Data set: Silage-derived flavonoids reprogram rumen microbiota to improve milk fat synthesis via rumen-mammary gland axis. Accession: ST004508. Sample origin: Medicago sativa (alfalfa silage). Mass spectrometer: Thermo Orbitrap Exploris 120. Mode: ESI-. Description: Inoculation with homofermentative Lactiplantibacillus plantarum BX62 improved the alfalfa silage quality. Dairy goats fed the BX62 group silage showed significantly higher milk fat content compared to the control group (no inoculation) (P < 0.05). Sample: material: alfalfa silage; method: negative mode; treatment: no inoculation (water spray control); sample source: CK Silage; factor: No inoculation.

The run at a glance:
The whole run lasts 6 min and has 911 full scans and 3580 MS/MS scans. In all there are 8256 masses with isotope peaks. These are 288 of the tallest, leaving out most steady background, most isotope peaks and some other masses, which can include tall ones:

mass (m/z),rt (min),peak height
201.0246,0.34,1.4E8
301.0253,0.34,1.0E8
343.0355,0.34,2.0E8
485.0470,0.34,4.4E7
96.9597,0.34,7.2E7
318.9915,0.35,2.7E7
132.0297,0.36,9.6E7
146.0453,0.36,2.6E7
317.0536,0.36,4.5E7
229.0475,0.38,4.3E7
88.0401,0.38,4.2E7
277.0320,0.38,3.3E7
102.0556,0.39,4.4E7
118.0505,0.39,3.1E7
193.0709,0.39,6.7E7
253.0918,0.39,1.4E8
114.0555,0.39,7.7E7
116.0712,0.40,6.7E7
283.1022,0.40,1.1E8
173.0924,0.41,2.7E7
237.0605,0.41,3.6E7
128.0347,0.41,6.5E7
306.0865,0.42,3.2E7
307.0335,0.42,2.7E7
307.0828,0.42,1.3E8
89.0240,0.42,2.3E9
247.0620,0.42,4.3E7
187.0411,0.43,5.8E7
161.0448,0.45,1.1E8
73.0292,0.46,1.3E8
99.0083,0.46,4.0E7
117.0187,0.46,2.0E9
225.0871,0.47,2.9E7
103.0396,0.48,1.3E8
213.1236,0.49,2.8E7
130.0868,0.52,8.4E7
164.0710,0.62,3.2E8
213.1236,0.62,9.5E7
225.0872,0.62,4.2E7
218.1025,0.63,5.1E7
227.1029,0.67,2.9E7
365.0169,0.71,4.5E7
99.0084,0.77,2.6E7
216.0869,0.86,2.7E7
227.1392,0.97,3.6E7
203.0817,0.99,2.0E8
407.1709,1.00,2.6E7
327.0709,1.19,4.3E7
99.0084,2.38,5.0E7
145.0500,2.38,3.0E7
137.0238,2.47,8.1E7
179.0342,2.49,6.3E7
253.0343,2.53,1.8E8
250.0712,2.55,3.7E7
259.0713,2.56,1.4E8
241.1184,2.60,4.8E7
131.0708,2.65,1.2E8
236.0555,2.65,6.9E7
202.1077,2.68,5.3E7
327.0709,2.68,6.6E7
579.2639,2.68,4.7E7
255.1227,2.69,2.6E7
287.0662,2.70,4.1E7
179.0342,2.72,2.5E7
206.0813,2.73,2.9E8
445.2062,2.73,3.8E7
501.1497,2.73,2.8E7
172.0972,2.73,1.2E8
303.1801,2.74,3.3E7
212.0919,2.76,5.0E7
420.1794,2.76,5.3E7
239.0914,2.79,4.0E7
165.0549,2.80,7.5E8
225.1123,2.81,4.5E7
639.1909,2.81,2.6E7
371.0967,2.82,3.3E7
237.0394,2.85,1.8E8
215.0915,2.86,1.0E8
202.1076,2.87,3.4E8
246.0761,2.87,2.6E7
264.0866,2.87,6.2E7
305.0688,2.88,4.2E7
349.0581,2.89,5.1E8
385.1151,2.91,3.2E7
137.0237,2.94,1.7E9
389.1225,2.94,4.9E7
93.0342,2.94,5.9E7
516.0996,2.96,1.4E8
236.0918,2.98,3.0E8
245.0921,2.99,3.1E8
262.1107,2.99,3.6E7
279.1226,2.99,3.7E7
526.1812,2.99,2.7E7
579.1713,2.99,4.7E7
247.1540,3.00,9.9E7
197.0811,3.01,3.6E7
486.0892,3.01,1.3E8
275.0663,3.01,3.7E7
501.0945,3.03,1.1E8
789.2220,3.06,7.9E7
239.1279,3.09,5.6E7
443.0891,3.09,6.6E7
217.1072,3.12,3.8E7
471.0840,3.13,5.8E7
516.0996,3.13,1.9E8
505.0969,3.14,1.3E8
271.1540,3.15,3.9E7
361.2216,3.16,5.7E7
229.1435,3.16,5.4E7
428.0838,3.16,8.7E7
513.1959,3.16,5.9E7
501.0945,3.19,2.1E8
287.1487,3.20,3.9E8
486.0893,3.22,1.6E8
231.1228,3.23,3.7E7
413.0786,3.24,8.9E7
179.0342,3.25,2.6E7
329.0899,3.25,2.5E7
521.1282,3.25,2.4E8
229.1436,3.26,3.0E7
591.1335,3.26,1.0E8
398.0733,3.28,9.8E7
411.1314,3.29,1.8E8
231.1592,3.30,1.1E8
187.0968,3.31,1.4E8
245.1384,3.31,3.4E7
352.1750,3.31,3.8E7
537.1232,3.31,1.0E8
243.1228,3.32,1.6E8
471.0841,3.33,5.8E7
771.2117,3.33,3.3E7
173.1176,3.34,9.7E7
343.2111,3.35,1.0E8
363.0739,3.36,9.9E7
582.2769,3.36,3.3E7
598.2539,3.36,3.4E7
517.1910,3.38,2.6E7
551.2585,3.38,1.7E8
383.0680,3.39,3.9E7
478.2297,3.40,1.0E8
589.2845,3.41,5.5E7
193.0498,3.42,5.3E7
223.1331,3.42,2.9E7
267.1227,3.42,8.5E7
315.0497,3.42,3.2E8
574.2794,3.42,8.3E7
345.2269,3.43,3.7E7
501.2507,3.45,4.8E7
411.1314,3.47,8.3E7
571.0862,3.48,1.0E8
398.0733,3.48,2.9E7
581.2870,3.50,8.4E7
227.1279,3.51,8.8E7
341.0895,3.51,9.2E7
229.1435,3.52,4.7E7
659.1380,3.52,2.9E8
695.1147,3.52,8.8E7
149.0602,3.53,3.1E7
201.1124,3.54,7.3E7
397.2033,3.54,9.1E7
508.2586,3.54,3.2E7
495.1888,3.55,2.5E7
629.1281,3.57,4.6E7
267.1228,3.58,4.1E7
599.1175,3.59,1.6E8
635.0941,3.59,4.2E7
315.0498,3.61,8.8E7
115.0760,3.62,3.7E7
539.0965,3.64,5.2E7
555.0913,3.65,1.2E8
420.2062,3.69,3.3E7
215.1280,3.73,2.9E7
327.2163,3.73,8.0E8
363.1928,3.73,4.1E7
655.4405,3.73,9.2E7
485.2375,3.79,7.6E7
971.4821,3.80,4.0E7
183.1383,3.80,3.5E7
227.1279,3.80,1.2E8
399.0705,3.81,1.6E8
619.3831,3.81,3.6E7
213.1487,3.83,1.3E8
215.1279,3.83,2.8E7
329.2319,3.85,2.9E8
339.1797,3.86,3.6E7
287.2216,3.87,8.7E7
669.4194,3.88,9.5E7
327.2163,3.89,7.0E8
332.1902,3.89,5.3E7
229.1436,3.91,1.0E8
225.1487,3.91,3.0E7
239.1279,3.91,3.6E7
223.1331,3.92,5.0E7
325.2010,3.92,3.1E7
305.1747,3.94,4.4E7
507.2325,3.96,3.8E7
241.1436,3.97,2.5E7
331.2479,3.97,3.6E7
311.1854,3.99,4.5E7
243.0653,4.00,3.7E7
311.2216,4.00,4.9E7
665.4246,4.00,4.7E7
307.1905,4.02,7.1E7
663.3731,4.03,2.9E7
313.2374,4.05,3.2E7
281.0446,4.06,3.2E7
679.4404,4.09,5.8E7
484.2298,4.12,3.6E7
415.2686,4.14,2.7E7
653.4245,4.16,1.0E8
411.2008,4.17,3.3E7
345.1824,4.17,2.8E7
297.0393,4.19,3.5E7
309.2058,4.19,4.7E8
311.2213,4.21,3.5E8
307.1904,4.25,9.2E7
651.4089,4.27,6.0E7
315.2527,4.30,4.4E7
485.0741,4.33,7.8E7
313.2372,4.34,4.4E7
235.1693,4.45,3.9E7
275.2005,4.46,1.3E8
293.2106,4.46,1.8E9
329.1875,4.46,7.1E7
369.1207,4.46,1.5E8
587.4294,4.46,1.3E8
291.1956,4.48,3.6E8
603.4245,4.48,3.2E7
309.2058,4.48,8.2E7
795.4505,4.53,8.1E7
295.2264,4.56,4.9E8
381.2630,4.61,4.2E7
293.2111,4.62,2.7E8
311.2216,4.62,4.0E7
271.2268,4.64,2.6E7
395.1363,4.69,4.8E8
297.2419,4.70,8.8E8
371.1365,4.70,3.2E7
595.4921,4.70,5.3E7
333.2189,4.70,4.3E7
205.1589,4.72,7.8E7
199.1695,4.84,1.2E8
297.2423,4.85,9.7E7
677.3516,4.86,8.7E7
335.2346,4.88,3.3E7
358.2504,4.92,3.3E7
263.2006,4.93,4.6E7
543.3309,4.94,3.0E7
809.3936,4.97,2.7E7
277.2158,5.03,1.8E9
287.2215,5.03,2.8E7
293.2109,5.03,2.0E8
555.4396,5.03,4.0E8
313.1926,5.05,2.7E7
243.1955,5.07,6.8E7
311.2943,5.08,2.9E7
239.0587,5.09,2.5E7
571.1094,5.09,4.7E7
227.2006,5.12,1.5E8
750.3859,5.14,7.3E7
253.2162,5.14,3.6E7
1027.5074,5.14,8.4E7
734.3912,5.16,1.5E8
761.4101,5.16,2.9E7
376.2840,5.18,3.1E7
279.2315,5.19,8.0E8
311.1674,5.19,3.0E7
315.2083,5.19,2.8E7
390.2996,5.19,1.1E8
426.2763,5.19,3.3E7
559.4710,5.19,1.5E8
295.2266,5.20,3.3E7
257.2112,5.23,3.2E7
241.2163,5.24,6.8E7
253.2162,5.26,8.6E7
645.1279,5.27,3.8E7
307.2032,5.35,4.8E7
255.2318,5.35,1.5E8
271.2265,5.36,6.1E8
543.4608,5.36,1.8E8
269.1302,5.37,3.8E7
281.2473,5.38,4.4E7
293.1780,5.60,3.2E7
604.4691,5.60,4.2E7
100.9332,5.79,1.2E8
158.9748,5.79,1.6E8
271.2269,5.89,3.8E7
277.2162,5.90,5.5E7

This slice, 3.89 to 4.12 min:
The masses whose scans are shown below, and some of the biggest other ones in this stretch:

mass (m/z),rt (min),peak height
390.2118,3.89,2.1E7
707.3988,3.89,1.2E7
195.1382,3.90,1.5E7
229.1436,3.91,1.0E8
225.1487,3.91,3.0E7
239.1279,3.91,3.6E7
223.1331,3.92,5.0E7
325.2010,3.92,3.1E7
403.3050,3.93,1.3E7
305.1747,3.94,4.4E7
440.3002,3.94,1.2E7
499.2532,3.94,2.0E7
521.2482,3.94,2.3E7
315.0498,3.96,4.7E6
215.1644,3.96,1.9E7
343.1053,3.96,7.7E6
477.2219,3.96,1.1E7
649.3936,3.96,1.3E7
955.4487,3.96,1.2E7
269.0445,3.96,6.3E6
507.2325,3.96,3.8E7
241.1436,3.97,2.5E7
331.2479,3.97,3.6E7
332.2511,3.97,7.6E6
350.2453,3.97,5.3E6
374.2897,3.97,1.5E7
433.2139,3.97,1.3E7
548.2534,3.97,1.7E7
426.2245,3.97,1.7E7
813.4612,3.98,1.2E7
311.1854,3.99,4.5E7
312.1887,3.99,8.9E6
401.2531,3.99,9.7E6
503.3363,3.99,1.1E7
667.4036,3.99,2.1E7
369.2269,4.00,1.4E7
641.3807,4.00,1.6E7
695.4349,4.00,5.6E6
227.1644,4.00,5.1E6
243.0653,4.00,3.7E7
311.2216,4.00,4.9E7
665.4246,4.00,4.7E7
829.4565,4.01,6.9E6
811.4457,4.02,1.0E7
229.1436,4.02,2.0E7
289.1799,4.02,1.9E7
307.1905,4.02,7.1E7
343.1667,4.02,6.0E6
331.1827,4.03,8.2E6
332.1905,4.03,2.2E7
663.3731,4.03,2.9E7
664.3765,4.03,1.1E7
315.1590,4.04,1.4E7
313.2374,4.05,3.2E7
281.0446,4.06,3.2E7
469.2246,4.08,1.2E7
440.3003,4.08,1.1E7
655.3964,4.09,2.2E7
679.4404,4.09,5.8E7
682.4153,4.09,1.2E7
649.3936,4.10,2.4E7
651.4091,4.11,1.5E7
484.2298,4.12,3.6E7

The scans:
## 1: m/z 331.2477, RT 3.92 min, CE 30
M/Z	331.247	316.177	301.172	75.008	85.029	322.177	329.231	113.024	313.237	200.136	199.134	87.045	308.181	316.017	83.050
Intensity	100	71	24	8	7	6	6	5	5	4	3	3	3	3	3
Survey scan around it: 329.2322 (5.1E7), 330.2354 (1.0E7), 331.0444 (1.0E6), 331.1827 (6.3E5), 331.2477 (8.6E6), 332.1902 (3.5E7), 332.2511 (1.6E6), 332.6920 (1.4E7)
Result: Ion formula C18H35O5-; adduct and structure open.

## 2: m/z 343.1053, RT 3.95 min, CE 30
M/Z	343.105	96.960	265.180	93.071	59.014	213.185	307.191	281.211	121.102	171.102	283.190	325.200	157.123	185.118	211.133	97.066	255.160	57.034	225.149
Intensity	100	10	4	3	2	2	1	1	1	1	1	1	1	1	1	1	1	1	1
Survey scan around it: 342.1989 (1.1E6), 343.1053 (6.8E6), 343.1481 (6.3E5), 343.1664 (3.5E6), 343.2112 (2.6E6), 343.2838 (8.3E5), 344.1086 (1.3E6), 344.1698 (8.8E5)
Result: By mass alone: 171.102 C9H15O3-, 157.123 C9H17O2-, 121.102 C9H13-, 97.066 C6H9O-, 93.071 C7H9-, 59.014 C2H3O2-, 57.034 C3H5O-. The spectrum may be mixed.

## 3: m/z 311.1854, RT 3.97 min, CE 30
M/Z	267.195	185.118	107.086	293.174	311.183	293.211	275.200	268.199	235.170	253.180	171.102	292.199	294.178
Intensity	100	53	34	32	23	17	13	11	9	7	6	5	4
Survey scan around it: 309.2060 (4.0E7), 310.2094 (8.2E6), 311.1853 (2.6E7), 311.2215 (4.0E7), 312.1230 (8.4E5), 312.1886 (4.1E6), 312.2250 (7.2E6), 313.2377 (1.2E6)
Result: Ion formula probably C17H27O5-. (p = 0.65) The spectrum may be mixed.
Peak formulas, by exact mass: 311.183 C17H27O5- precursor | 293.174 C17H25O4- (H2O lost) | 267.195 C16H27O3- (CO2 lost) | 253.180 C15H25O3- (C2H2O2 lost) | 235.170 C15H23O2- (C2H4O3 lost) | 185.118 C10H17O3- (C7H10O2 lost) | 171.102 C9H15O3- (C8H12O2 lost) | 107.086 C8H11-

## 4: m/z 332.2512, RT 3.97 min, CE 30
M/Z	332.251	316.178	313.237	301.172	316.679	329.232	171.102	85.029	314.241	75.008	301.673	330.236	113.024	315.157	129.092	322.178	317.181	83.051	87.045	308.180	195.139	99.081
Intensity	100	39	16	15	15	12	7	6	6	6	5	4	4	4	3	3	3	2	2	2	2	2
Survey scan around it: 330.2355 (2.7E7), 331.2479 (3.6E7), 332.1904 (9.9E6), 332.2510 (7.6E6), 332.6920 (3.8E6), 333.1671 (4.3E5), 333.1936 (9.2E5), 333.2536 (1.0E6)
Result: Ion formula C18H35O5-; adduct and structure open. The selected precursor is its M+1 isotope peak. The spectrum may be mixed.

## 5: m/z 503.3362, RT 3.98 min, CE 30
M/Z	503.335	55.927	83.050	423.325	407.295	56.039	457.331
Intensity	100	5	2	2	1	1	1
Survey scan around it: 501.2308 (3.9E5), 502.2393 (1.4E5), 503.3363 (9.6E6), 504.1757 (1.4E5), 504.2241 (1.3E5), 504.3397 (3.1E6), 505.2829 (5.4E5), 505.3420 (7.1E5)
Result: Ion formula C30H47O6-; adduct and structure open. (p = 0.94). Likely class: Prenol lipids.
Peak formulas, by exact mass: 503.335 C30H47O6- precursor | 457.331 C29H45O4- (CH2O2 lost) | 423.325 C29H43O2- (CH4O4 lost) | 407.295 C28H39O2- | 83.050 C5H7O-

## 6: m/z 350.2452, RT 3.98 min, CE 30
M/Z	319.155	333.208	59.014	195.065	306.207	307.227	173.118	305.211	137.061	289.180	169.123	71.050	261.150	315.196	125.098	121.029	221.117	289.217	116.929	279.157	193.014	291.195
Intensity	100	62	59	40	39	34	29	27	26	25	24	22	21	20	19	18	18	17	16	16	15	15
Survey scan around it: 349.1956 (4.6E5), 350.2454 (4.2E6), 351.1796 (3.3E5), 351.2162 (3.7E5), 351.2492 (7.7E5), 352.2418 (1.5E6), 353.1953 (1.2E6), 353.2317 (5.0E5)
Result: By mass alone: 173.118 C9H17O3-, 169.123 C10H17O2-, 137.061 C8H9O2-, 121.029 C7H5O2-, 71.050 C4H7O-, 59.014 C2H3O2-.

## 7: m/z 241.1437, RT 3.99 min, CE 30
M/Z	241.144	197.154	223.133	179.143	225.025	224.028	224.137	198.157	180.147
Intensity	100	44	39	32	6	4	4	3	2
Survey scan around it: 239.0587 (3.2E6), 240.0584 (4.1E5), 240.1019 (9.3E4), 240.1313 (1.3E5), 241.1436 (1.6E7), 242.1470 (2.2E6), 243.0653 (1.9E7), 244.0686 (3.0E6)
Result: A weak lead: FA 13:2;O2, C13H22O4, [M-H]-. (p = 0.58).
Peak formulas, by exact mass: 241.144 C13H21O4- precursor | 223.133 C13H19O3- (H2O lost) | 197.154 C12H21O2- (CO2 lost) | 179.143 C12H19O- (CH2O3 lost)

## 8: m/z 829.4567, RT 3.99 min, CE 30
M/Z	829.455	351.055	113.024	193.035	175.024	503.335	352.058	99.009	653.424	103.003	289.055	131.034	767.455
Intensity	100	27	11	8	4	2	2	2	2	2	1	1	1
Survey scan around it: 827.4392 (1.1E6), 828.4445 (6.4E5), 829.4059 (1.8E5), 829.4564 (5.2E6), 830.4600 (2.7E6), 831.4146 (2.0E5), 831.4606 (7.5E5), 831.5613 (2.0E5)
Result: Ion formula probably C42H69O16-. (p = 0.66).
Peak formulas, by exact mass: 829.455 C42H69O16- precursor | 767.455 C41H67O13- (CH2O3 lost) | 653.424 C36H61O10- (C6H8O6 lost) | 503.335 C30H47O6- | 351.055 C12H15O12- | 289.055 C11H13O9- | 193.035 C6H9O7- | 175.024 C6H7O6- | 131.034 C5H7O4- | 113.024 C5H5O3- | 103.003 C3H3O4- | 99.009 C4H3O3-

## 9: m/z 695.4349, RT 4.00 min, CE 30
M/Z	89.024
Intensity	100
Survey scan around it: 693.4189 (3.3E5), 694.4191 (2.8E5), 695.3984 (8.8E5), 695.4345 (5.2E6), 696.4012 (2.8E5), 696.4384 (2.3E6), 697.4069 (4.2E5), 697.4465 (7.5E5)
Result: Formula C38H64O11 ([M-H]-), rings plus double bonds: 7. No structure assigned.
Peak formulas, by exact mass: 89.024 C3H5O3-

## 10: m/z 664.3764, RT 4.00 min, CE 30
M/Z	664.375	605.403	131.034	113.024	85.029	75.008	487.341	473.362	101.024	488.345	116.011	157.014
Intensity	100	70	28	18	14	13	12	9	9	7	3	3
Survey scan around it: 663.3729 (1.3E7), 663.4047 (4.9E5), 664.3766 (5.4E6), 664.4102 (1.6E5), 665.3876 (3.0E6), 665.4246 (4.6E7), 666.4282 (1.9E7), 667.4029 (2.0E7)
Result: C36H55O11-; most likely C36H56O11 as [M-H]-. No structure assigned. The selected precursor is its M+1 isotope peak. (p = 0.93)

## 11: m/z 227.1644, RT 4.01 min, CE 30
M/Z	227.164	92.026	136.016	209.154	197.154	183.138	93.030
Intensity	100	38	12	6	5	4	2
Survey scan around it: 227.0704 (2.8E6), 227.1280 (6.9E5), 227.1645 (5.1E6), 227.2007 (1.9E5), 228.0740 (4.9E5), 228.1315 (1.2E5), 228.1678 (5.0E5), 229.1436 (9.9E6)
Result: C13H23O3-; most likely C13H24O3 as [M-H]-. No structure assigned. (p = 0.96).
Peak formulas, by exact mass: 227.164 C13H23O3- precursor | 209.154 C13H21O2- (H2O lost) | 197.154 C12H21O2- (CH2O lost) | 183.138 C11H19O2- (C2H4O lost) | 92.026 C6H4O-•

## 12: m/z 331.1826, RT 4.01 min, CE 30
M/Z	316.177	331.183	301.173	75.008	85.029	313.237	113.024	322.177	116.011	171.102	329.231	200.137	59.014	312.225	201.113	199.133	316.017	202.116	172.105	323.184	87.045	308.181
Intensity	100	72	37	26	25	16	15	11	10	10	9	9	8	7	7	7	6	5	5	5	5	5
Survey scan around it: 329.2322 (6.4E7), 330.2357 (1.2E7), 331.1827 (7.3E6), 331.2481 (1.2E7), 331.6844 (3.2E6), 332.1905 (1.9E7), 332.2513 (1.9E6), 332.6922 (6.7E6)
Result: Likely multiply charged ion. Another ion of the same compound would help confirm this. (p = 0.90) The spectrum may be mixed.

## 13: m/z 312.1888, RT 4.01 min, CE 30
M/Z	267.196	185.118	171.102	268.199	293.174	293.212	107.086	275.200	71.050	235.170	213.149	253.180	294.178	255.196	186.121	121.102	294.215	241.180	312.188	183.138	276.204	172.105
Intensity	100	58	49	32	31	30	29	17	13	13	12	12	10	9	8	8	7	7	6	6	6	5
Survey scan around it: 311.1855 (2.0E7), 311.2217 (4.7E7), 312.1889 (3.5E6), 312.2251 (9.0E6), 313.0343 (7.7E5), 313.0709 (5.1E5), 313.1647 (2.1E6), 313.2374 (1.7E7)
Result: By mass alone: 171.102 C9H15O3-, 107.086 C8H11-, 71.050 C4H7O-. The spectrum may be mixed.

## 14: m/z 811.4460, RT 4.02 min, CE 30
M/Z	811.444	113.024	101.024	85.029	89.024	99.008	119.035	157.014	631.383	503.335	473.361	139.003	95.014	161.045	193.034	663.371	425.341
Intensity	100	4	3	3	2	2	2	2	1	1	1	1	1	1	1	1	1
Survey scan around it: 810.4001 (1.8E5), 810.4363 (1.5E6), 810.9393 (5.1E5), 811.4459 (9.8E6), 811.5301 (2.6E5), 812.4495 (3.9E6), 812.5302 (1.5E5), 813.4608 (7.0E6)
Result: Ion formula C42H67O15-; adduct and structure open. (p = 0.97). Likely class: Prenol lipids.
Peak formulas, by exact mass: 811.444 C42H67O15- precursor | 663.371 C36H55O11- (C6H12O4 lost) | 631.383 C36H55O9- (C6H12O6 lost) | 503.335 C30H47O6- | 473.361 C30H49O4- | 425.341 C29H45O2- | 193.034 C6H9O7- | 161.045 C6H9O5- | 157.014 C6H5O5- | 119.035 C4H7O4- | 113.024 C5H5O3- | 101.024 C4H5O3- | 99.008 C4H3O3- | 95.014 C5H3O2- | 89.024 C3H5O3- | 85.029 C4H5O2-

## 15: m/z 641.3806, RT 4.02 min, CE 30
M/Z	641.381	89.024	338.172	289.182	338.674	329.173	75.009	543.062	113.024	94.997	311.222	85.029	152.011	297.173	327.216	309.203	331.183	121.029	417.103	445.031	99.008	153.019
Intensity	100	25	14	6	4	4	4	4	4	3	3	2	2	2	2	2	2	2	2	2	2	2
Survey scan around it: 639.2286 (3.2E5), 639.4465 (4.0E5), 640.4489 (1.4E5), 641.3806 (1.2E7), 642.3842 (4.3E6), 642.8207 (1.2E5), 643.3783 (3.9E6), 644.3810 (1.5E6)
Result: By mass alone: 113.024 C5H5O3-, 99.008 C4H3O3-, 89.024 C3H5O3-, 85.029 C4H5O2-, 75.009 C2H3O3-.

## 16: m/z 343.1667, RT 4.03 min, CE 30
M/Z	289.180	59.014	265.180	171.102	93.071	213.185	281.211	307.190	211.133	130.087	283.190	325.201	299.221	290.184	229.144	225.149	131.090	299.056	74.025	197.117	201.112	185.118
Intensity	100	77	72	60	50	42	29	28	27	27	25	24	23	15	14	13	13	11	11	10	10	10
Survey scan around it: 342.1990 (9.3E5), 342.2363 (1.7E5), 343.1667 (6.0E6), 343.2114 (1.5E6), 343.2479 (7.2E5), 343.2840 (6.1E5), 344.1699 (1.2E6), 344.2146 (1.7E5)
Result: Ion formula probably C18H28ClO4-. (p = 0.63).
Peak formulas, by exact mass: 307.190 C18H27O4- (HCl lost) | 289.180 C18H25O3- | 283.190 C16H27O4- (C2HCl lost) | 265.180 C16H25O3- (C2H3ClO lost) | 229.144 C12H21O4- (C6H7Cl lost) | 225.149 C13H21O3- (C5H7ClO lost) | 213.185 C13H25O2- (C5H3ClO2 lost) | 211.133 C12H19O3- (C6H9ClO lost) | 201.112 C10H17O4- (C8H11Cl lost) | 197.117 C11H17O3- (C7H11ClO lost) | 185.118 C10H17O3- (C8H11ClO lost) | 171.102 C9H15O3- (C9H13ClO lost) | 93.071 C7H9- | 59.014 C2H3O2-

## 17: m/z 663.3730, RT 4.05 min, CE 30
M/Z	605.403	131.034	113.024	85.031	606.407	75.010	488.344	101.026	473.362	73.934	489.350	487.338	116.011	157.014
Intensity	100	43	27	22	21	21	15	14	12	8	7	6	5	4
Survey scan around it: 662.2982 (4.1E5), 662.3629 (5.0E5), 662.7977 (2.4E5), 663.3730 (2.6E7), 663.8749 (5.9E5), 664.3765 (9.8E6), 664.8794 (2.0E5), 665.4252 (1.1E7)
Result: C36H55O11-; most likely C36H56O11 as [M-H]-. No structure assigned.

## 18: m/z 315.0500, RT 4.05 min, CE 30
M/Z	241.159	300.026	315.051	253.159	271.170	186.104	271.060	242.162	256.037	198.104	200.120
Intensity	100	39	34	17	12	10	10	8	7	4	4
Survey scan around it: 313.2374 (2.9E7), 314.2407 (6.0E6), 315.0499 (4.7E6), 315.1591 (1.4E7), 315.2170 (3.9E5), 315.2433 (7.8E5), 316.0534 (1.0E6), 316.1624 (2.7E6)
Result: Ion formula C16H11O7-; adduct and structure open. The spectrum may be mixed.

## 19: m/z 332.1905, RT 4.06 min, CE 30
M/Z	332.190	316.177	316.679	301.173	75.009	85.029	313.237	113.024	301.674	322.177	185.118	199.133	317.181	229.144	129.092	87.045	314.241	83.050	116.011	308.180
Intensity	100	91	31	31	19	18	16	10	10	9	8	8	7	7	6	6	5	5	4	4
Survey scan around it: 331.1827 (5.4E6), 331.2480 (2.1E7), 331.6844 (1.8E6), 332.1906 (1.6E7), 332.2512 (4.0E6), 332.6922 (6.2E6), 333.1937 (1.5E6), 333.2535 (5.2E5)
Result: By mass alone: 129.092 C7H13O2-, 113.024 C5H5O3-, 87.045 C4H7O2-, 85.029 C4H5O2-, 75.009 C2H3O3-.

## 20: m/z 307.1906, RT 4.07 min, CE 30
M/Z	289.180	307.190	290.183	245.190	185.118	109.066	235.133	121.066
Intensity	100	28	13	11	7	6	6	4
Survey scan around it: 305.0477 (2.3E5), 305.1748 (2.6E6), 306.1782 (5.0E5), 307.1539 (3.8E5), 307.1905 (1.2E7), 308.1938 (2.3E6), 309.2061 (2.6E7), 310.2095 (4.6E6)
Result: Ion formula C18H27O4-; adduct and structure open. (p = 1.00).
Peak formulas, by exact mass: 307.190 C18H27O4- precursor | 289.180 C18H25O3- (H2O lost) | 245.190 C17H25O- (CH2O3 lost) | 235.133 C14H19O3- (C4H8O lost) | 185.118 C10H17O3- (C8H10O lost) | 121.066 C8H9O- (C10H18O3 lost) | 109.066 C7H9O- (C11H18O3 lost)

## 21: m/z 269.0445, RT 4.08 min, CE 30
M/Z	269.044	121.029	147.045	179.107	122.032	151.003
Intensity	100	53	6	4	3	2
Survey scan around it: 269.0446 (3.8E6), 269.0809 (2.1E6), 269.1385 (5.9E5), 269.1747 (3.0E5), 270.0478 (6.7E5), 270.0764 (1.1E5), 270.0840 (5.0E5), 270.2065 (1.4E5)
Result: Ion formula C15H9O5-; adduct and structure open. (p = 1.00). Likely class: Flavonoids.
Peak formulas, by exact mass: 269.044 C15H9O5- precursor | 121.029 C7H5O2- (C8H4O3 lost)

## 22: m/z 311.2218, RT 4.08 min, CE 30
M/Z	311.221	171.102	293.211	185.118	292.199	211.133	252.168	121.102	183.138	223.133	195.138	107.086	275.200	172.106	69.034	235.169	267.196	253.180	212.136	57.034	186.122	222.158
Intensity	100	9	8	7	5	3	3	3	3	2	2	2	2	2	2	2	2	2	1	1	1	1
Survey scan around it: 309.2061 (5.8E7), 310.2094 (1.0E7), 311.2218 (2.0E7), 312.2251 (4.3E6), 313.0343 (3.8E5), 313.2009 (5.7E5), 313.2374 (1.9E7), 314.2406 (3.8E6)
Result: Ion formula C18H31O4-; adduct and structure open. (p = 1.00).
Peak formulas, by exact mass: 311.221 C18H31O4- precursor | 293.211 C18H29O3- (H2O lost) | 275.200 C18H27O2- (2 H2O lost) | 267.196 C16H27O3- (C2H4O lost) | 253.180 C15H25O3- (C3H6O lost) | 235.169 C15H23O2- (C3H8O2 lost) | 223.133 C13H19O3- (C5H12O lost) | 211.133 C12H19O3- (C6H12O lost) | 195.138 C12H19O2- (C6H12O2 lost) | 185.118 C10H17O3- (C8H14O lost) | 183.138 C11H19O2- (C7H12O2 lost) | 171.102 C9H15O3- (C9H16O lost) | 121.102 C9H13- (C9H18O4 lost) | 107.086 C8H11- | 69.034 C4H5O- | 57.034 C3H5O-

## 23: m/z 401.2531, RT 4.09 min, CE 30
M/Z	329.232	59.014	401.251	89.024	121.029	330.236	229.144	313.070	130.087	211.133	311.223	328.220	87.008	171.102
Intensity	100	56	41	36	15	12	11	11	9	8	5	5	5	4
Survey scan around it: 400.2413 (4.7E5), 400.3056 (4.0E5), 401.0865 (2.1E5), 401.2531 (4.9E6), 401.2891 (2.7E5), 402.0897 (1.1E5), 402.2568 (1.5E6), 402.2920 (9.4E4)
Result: Ion formula probably C21H37O7-. (p = 0.89).
Peak formulas, by exact mass: 401.251 C21H37O7- precursor | 329.232 C18H33O5- (C3H4O2 lost) | 311.223 C18H31O4- (C3H6O3 lost) | 229.144 C12H21O4- (C9H16O3 lost) | 211.133 C12H19O3- (C9H18O4 lost) | 171.102 C9H15O3- | 121.029 C7H5O2- | 89.024 C3H5O3- | 87.008 C3H3O3- | 59.014 C2H3O2-

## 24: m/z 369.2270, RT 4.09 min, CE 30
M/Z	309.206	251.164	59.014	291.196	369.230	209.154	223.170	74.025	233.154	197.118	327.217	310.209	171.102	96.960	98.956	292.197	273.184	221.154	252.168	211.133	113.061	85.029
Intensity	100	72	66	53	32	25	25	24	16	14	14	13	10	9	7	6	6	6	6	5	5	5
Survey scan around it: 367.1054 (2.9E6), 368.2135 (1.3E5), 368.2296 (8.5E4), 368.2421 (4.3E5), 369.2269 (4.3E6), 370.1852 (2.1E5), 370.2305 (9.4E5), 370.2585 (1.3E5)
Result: Ion formula C20H33O6-; adduct and structure open. (p = 1.00).
Peak formulas, by exact mass: 369.230 C20H33O6- precursor | 327.217 C18H31O5- (C2H2O lost) | 309.206 C18H29O4- (C2H4O2 lost) | 291.196 C18H27O3- (C2H6O3 lost) | 251.164 C15H23O3- (C5H10O3 lost) | 233.154 C15H21O2- (C5H12O4 lost) | 223.170 C14H23O2- (C6H10O4 lost) | 221.154 C14H21O2- (C6H12O4 lost) | 211.133 C12H19O3- (C8H14O3 lost) | 209.154 C13H21O2- (C7H12O4 lost) | 197.118 C11H17O3- (C9H16O3 lost) | 171.102 C9H15O3- (C11H18O3 lost) | 113.061 C6H9O2- | 85.029 C4H5O2- | 59.014 C2H3O2-

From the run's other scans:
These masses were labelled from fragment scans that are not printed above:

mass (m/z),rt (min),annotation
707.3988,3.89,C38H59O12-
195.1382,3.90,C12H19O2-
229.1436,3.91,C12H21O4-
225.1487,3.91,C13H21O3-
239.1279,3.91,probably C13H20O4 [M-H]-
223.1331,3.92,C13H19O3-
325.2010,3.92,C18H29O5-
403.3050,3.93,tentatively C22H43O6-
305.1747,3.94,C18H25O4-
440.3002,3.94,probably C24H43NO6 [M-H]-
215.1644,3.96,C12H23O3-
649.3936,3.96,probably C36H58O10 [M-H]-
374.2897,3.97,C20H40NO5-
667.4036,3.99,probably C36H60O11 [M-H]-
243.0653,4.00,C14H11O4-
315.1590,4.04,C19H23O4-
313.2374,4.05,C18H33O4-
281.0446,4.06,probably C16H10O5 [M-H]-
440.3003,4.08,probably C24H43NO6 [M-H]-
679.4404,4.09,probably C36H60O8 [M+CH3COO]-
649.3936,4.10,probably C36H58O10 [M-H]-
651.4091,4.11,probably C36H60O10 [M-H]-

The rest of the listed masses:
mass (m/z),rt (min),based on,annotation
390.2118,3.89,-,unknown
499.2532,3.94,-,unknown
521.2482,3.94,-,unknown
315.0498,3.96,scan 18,probably C16H11O7- (the spectrum may be mixed)
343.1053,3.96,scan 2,unknown
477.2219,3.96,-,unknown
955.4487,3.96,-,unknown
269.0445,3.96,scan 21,C15H9O5-
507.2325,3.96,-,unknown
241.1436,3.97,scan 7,"tentatively FA 13:2;O2, C13H22O4 [M-H]-"
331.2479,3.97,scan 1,probably C18H35O5-
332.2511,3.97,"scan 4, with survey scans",probably an isotope peak of 331.2479
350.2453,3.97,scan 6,unknown
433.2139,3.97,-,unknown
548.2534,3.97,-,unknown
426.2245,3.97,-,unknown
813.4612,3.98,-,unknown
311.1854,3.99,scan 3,tentatively C17H27O5- (the spectrum may be mixed)
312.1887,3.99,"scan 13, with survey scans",probably an isotope peak of 311.1854
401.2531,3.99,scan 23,tentatively C21H37O7-
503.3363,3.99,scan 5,C30H47O6-
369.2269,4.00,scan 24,C20H33O6-
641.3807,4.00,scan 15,unknown
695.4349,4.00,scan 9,probably C38H64O11 [M-H]-
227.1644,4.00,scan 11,probably C13H24O3 [M-H]-
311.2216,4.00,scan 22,C18H31O4-
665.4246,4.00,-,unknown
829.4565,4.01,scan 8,tentatively C42H69O16-
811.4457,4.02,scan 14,C42H67O15-
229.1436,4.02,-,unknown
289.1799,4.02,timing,probably [M-H-H2O]- of the molecule that gives 307.1905 (C18H28O4)
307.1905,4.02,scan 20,"C18H27O4-, which with 343.1667 and 289.1799 fits [M-H]- of C18H28O4"
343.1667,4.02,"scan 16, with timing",probably [M+Cl]- of the molecule that gives 307.1905 (C18H28O4)
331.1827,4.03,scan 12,probably a multiply charged ion
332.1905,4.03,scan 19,unknown
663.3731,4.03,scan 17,probably C36H56O11 [M-H]-
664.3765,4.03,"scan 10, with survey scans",probably an isotope peak of 663.3731
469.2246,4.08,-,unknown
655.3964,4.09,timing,probably [M+Cl]- of the molecule that gives 679.4404 (C36H60O8)
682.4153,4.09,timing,probably [M+NO3]- of the molecule that gives 679.4404 (C36H60O8)
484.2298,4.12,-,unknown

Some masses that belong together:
- At 4.02 min, 3 masses probably come from one molecule, C18H28O4: 307.1905 [M-H]-, 343.1667 [M+Cl]- and 289.1799 [M-H-H2O]-.
- At 4.09 min, 3 masses probably come from one molecule, C36H60O8: 679.4404 [M+CH3COO]-, 655.3964 [M+Cl]- and 682.4153 [M+NO3]-.